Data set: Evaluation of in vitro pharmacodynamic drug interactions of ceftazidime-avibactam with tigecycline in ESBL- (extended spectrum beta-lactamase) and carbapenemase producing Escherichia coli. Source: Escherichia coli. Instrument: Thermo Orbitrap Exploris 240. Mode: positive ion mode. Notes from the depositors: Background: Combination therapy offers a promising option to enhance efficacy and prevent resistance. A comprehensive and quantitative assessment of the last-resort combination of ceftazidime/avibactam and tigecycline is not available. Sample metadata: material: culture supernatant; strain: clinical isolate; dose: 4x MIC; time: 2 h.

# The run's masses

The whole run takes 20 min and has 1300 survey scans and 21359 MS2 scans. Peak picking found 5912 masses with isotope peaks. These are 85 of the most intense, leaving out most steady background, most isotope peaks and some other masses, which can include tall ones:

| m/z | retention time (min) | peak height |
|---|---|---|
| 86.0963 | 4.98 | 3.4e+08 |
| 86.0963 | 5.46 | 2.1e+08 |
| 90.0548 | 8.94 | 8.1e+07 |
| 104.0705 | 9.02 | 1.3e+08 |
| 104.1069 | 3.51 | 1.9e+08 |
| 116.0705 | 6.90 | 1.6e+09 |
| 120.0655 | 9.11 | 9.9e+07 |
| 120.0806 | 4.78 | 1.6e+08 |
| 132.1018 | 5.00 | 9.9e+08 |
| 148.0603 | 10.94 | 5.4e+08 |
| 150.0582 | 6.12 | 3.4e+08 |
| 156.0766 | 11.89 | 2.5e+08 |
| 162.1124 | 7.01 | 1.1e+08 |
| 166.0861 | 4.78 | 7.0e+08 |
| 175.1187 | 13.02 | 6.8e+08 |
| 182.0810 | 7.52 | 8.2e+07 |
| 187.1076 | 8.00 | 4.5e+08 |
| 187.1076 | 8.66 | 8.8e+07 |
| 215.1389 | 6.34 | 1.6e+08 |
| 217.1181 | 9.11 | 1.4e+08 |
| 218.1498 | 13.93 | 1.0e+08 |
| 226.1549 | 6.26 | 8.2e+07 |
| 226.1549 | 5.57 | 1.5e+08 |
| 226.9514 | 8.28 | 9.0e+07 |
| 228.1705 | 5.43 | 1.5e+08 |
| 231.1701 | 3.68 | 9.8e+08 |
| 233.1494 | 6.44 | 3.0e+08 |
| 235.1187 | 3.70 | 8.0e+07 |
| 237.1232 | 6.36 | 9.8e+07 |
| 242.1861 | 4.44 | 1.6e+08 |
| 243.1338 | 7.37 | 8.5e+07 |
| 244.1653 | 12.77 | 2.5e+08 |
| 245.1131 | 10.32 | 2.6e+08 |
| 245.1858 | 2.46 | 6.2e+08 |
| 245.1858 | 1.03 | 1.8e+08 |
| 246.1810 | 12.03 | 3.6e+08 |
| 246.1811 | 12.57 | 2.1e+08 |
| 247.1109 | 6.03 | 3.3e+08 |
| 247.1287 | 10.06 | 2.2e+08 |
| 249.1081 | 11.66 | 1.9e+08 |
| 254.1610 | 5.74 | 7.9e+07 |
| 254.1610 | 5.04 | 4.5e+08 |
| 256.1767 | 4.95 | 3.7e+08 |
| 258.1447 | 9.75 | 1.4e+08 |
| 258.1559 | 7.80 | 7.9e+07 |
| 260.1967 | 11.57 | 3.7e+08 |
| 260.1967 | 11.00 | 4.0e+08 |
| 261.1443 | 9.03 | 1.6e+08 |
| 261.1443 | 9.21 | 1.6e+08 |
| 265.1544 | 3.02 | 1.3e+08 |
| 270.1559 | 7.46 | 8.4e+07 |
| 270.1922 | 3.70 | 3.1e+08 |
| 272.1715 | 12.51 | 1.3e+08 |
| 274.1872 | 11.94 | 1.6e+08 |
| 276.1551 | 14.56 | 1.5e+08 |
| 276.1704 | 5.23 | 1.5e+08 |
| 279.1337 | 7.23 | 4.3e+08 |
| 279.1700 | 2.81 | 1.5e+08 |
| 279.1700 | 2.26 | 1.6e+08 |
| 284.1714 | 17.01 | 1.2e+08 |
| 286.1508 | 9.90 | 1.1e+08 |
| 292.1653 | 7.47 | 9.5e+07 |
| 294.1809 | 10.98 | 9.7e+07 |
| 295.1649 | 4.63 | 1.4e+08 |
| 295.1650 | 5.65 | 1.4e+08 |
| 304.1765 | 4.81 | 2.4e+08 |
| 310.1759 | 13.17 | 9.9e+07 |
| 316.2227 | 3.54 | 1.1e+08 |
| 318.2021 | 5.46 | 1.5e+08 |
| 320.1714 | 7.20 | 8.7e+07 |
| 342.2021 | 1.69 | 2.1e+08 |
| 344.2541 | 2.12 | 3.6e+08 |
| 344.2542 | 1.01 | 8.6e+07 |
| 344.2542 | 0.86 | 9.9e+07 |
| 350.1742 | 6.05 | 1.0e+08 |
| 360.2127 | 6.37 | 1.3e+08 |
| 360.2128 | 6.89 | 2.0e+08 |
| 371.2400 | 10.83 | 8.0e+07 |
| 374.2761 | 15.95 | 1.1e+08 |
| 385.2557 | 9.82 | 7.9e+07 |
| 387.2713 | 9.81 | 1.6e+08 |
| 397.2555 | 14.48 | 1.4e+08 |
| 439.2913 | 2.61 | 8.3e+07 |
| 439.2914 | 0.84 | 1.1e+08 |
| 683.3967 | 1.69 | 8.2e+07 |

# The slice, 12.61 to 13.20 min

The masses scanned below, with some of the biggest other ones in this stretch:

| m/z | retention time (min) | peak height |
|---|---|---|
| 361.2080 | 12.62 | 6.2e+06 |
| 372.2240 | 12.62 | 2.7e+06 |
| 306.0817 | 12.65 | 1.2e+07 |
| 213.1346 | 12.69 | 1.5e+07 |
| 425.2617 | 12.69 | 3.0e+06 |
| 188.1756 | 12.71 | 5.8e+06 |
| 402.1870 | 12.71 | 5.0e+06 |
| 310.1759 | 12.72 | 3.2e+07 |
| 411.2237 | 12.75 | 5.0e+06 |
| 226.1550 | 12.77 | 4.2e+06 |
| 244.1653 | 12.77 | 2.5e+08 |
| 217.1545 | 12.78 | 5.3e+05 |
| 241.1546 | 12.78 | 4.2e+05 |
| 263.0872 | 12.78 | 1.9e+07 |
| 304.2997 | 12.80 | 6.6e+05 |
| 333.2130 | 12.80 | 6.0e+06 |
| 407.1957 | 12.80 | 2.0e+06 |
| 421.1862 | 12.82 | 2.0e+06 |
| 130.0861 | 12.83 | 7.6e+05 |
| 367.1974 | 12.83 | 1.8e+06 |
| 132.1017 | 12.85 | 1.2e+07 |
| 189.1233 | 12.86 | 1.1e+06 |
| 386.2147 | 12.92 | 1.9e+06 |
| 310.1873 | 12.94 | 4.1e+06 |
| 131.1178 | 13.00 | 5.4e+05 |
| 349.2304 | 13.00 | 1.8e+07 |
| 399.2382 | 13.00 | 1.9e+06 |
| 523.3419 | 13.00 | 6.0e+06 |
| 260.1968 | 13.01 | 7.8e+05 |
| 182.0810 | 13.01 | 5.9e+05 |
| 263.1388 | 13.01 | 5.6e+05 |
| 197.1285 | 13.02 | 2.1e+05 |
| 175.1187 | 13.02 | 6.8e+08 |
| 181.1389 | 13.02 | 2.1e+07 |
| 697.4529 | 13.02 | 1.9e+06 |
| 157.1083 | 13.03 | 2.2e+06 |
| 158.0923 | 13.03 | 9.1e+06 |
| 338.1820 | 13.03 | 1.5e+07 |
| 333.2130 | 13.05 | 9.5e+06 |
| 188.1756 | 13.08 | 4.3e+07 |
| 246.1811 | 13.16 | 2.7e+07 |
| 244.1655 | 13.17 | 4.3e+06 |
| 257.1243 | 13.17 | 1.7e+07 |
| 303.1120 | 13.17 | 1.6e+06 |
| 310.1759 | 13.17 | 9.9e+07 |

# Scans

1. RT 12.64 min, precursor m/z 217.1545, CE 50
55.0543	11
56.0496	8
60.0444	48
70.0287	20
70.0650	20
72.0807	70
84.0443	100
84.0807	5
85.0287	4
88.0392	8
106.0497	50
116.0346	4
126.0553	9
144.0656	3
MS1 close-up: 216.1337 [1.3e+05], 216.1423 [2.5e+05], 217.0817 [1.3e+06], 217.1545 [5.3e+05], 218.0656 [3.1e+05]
C10H21N2O3+; most likely C10H20N2O3 as [M+H]+. No structure assigned. The spectrum may be mixed.
Peak formulas, by exact mass:
106.0497 C3H8NO3+
88.0392 C3H6NO2+
85.0287 C4H5O2+
84.0807 C5H10N+
84.0443 C4H6NO+
72.0807 C4H10N+
70.0650 C4H8N+
70.0287 C3H4NO+
60.0444 C2H6NO+
56.0496 C3H6N+
55.0543 C4H7+

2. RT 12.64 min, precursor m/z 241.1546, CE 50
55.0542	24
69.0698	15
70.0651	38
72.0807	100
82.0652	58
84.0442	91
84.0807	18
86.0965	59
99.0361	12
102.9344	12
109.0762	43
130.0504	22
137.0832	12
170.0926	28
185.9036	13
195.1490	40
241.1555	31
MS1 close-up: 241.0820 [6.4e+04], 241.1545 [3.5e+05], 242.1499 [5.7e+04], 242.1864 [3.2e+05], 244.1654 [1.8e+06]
Composition C12H21N2O3+; not identified further.
Peak formulas, by exact mass:
241.1555 C12H21N2O3+ precursor
195.1490 C11H19N2O+ loss of CH2O2
137.0832 C8H11NO+•
130.0504 C5H8NO3+
109.0762 C6H9N2+
86.0965 C5H12N+
84.0807 C5H10N+
84.0442 C4H6NO+
82.0652 C5H8N+
72.0807 C4H10N+
70.0651 C4H8N+
69.0698 C5H9+
55.0542 C4H7+

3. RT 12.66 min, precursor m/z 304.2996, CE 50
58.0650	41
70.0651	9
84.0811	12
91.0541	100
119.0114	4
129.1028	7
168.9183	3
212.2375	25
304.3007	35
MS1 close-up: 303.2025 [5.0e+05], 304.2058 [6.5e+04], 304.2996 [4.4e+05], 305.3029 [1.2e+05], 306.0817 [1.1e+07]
Composition C21H38N+; not identified further.
Peak formulas, by exact mass:
304.3007 C21H38N+ precursor
212.2375 C14H30N+ loss of C7H8
91.0541 C7H7+
84.0811 C5H10N+
70.0651 C4H8N+
58.0650 C3H8N+

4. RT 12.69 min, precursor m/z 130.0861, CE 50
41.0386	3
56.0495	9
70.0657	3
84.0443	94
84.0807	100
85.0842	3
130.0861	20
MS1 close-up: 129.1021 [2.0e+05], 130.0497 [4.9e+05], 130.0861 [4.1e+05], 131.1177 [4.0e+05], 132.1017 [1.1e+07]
Composition C6H12NO2+; not identified further. Possibly formed in the source.
Peak formulas, by exact mass:
130.0861 C6H12NO2+ precursor
84.0807 C5H10N+ loss of CH2O2
84.0443 C4H6NO+ loss of C2H6O
56.0495 C3H6N+ loss of C3H6O2

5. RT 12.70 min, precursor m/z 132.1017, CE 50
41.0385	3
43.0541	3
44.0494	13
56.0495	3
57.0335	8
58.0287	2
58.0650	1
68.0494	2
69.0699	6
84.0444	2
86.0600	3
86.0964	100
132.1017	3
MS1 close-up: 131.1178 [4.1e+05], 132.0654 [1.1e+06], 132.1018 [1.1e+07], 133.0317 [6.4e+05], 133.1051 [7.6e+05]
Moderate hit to Leucine, CC(C)CC(N)C(=O)O; C6H13NO2 as [M+H]+. The formula is firmer than the structure. The isomer Norleucine (CCCCC(N)C(=O)O) fits about as well.
Peak formulas, by exact mass:
132.1017 C6H14NO2+ precursor
86.0964 C5H12N+ loss of CH2O2
69.0699 C5H9+ loss of CH5NO2
44.0494 C2H6N+ loss of C4H8O2
43.0541 C3H7+ loss of C3H7NO2
41.0385 C3H5+ loss of C3H9NO2

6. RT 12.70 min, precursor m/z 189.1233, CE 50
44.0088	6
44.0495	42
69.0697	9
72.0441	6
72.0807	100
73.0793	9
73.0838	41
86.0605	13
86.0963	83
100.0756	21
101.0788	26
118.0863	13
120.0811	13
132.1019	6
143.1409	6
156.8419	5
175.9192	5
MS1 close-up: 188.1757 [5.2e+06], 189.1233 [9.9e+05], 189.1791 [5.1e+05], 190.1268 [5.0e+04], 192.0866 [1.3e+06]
Composition C8H17N2O3+; not identified further. Possibly formed in the source.
Peak formulas, by exact mass:
132.1019 C6H14NO2+ loss of C2H3NO
118.0863 C5H12NO2+ loss of C3H5NO
100.0756 C5H10NO+ loss of C3H7NO2
86.0963 C5H12N+
86.0605 C4H8NO+
72.0807 C4H10N+
72.0441 C3H6NO+
69.0697 C5H9+
44.0495 C2H6N+

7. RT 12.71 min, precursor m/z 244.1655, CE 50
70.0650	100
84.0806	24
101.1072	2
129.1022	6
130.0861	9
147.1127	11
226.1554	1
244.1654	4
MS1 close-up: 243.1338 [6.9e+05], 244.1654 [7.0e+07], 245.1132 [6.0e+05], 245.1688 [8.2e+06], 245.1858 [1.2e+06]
Composition C11H22N3O3+; not identified further.
Peak formulas, by exact mass:
244.1654 C11H22N3O3+ precursor
147.1127 C6H15N2O2+ loss of C5H7NO
130.0861 C6H12NO2+
129.1022 C6H13N2O+
84.0806 C5H10N+
70.0650 C4H8N+

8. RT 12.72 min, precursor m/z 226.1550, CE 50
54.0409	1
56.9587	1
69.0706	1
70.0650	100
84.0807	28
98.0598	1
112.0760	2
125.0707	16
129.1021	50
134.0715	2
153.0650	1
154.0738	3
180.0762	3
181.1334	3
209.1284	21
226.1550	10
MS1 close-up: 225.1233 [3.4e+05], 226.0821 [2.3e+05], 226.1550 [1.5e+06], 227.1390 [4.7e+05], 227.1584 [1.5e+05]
Composition C11H20N3O2+; not identified further.
Peak formulas, by exact mass:
226.1550 C11H20N3O2+ precursor
209.1284 C11H17N2O2+ loss of NH3
129.1021 C6H13N2O+ loss of C5H7NO
125.0707 C6H9N2O+
84.0807 C5H10N+
70.0650 C4H8N+

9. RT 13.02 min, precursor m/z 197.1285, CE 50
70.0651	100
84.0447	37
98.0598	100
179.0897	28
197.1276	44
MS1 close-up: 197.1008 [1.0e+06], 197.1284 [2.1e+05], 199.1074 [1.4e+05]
C10H17N2O2+; most likely C10H16N2O2 as [M+H]+. No structure assigned. The spectrum may be mixed.
Peak formulas, by exact mass:
197.1276 C10H17N2O2+ precursor
98.0598 C5H8NO+ loss of C5H9NO
84.0447 C4H6NO+
70.0651 C4H8N+

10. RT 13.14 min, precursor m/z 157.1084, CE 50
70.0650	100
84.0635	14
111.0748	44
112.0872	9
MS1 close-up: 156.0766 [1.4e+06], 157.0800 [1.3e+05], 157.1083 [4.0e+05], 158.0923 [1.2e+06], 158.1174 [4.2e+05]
Composition C6H13N4O+; not identified further. Class: Carboxylic acids and derivatives.
Peak formulas, by exact mass:
112.0872 C5H10N3+ loss of CH3NO
70.0650 C4H8N+ loss of C2H5N3O

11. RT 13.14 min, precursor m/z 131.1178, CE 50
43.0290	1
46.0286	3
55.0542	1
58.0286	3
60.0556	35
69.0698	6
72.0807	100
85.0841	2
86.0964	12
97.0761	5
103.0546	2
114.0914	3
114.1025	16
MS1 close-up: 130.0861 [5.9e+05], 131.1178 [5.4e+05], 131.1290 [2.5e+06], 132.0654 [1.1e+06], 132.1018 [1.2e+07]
C6H15N2O+; most likely C6H14N2O as [M+H]+. No structure assigned.
Peak formulas, by exact mass:
97.0761 C5H9N2+
86.0964 C5H12N+ loss of CH3NO
72.0807 C4H10N+ loss of C2H5NO
69.0698 C5H9+ loss of CH6N2O

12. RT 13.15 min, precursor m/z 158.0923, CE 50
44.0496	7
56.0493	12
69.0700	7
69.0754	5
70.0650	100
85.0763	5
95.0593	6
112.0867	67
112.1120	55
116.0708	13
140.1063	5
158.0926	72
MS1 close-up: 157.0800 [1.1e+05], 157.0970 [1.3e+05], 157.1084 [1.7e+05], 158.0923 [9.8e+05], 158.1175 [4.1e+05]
Composition C6H12N3O2+; not identified further. Possibly formed in the source.
Peak formulas, by exact mass:
158.0926 C6H12N3O2+ precursor
116.0708 C5H10NO2+ loss of CH2N2
112.0867 C5H10N3+ loss of CH2O2
85.0763 C4H9N2+ loss of C2H3NO2
70.0650 C4H8N+ loss of C2H4N2O2
69.0700 C5H9+ loss of CH3N3O2
56.0493 C3H6N+
44.0496 C2H6N+

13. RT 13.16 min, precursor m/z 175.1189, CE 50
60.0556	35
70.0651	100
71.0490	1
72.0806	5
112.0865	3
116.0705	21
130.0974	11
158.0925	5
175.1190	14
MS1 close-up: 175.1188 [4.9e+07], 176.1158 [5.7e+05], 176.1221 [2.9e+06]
C6H14N4O2, seen as [M+H]+. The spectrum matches Arginine, N=C(N)NCCCC(N)C(=O)O (MSI level 2).
Peak formulas, by exact mass:
175.1190 C6H15N4O2+ precursor
158.0925 C6H12N3O2+ loss of NH3
130.0974 C5H12N3O+ loss of CH3NO
116.0705 C5H10NO2+ (piece *CCCC(N)C(=O)O)
112.0865 C5H10N3+ loss of CH5NO2
72.0806 C4H10N+
71.0490 C4H7O+
70.0651 C4H8N+

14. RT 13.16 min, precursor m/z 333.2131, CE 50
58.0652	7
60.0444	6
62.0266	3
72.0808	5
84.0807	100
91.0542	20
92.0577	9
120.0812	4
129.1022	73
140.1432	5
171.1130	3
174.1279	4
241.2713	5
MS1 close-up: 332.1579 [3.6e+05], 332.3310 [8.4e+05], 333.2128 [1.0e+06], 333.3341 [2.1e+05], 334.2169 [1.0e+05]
Tentatively Ser-Lys-Val, CC(C)C(NC(=O)C(CCCCN)NC(=O)C(N)CO)C(=O)O or a related isomer (C14H28N4O5, [M+H]+).
Peak formulas, by exact mass:
174.1279 C12H16N+
140.1432 C9H18N+
129.1022 C6H13N2O+
91.0542 C7H7+
84.0807 C5H10N+
72.0808 C4H10N+
60.0444 C2H6NO+
58.0652 C3H8N+

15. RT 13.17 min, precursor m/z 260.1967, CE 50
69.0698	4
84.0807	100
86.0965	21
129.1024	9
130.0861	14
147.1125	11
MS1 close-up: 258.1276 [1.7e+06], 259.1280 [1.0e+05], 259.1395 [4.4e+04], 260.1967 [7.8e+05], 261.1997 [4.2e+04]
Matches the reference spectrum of H-Lys-Leu-OH. Formula C12H25N3O3, ion [M+H]+, structure C(=O)(O)C(CC(C)C)NC(=O)C(N)CCCCN. Could also be Lysyl-Isoleucine (CCC(C)C(NC(=O)C(N)CCCCN)C(=O)O).
Peak formulas, by exact mass:
147.1125 C6H15N2O2+
130.0861 C6H12NO2+
129.1024 C6H13N2O+
86.0965 C5H12N+
84.0807 C5H10N+

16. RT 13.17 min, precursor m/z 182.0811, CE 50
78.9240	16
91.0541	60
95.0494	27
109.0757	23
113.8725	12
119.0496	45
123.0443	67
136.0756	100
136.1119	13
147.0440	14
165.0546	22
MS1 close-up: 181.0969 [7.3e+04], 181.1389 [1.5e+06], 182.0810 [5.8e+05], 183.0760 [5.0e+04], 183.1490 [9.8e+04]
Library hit: Tyrosine; C9H11NO3; [M+H]+; NC(Cc1ccc(O)cc1)C(=O)O.
Peak formulas, by exact mass:
165.0546 C9H9O3+ loss of NH3
147.0440 C9H7O2+ loss of H2O + NH3
136.0756 C8H10NO+ loss of CH2O2
123.0443 C7H7O2+ loss of C2H5NO
119.0496 C8H7O+ loss of CH5NO2
95.0494 C6H7O+ loss of C3H5NO2
91.0541 C7H7+ loss of C2H5NO3

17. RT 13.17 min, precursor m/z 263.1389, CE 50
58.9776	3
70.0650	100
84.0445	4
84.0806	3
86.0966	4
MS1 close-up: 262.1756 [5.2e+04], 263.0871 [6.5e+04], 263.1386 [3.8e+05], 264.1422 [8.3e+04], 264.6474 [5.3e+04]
Tentative composition C14H19N2O3+.
Peak formulas, by exact mass:
86.0966 C5H12N+
84.0445 C4H6NO+
70.0650 C4H8N+

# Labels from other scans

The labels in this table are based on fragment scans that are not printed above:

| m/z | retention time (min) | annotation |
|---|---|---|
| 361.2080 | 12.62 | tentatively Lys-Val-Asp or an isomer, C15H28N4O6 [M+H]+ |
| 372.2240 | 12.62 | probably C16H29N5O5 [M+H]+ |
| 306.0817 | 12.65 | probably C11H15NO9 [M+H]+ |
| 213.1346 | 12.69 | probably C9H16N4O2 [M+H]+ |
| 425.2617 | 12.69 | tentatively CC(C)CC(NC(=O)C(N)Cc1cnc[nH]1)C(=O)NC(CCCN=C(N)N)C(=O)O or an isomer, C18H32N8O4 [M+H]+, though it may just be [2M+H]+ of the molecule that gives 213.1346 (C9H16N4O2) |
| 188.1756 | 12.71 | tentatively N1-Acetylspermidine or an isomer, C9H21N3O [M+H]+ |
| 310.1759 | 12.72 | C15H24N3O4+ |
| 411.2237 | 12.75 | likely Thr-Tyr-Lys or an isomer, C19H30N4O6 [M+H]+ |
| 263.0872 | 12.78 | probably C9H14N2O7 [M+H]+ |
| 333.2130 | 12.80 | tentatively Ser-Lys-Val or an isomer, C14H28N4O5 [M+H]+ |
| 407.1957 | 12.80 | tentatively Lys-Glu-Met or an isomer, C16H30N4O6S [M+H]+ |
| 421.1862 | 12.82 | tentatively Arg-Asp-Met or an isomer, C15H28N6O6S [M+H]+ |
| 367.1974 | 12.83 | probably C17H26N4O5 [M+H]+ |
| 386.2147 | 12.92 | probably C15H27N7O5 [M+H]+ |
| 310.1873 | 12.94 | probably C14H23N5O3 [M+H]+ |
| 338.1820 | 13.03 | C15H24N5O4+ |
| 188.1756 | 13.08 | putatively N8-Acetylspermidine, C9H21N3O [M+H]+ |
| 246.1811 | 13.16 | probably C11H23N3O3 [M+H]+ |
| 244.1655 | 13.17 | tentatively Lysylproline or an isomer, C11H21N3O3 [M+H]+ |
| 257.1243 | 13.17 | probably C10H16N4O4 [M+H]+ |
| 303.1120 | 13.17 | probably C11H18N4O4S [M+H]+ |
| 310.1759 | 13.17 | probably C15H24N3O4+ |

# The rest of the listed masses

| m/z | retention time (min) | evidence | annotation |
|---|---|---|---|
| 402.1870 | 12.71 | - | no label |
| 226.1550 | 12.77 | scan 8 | C11H20N3O2+ |
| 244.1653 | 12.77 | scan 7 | C11H22N3O3+ |
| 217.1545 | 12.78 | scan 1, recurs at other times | probably C10H20N2O3 [M+H]+ (the spectrum may be mixed) (perhaps background, or a peak's tail) |
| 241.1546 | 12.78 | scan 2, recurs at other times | C12H21N2O3+ (perhaps background, or a peak's tail) |
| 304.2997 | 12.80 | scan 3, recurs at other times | C21H38N+ (perhaps background, or a peak's tail) |
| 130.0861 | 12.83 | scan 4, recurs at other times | C6H12NO2+ (perhaps background, or a peak's tail) |
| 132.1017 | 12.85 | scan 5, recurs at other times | tentatively Leucine or an isomer, C6H13NO2 [M+H]+ (perhaps background, or a peak's tail) |
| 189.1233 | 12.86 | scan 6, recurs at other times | C8H17N2O3+ (perhaps background, or a peak's tail) |
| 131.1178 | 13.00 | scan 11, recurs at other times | probably C6H14N2O [M+H]+ (perhaps background, or a peak's tail) |
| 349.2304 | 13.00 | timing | probably [2M+H]+ of the molecule that gives 175.1187 (putatively Arginine) |
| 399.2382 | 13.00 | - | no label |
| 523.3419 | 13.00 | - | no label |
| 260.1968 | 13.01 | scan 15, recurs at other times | putatively H-Lys-Leu-OH or an isomer, C12H25N3O3 [M+H]+ (perhaps background, or a peak's tail) |
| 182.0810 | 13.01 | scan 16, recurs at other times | putatively Tyrosine, C9H11NO3 [M+H]+ (perhaps background, or a peak's tail) |
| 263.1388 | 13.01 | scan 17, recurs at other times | tentatively C14H19N2O3+ (perhaps background, or a peak's tail) |
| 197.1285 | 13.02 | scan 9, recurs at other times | probably C10H16N2O2 [M+H]+ (the spectrum may be mixed) (perhaps background, or a peak's tail) |
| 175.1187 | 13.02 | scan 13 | putatively Arginine, C6H14N4O2 [M+H]+ |
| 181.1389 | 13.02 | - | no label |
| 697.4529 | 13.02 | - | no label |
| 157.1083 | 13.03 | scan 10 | C6H13N4O+ |
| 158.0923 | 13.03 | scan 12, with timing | probably [M+H-NH3]+ of the molecule that gives 175.1187 (putatively Arginine) |
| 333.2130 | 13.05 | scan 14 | tentatively Ser-Lys-Val or an isomer, C14H28N4O5 [M+H]+ |

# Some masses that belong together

- At 13.02 min, 3 masses probably come from one molecule, putatively Arginine (C6H14N4O2): 175.1187 [M+H]+, 349.2304 [2M+H]+ and 158.0923 [M+H-NH3]+.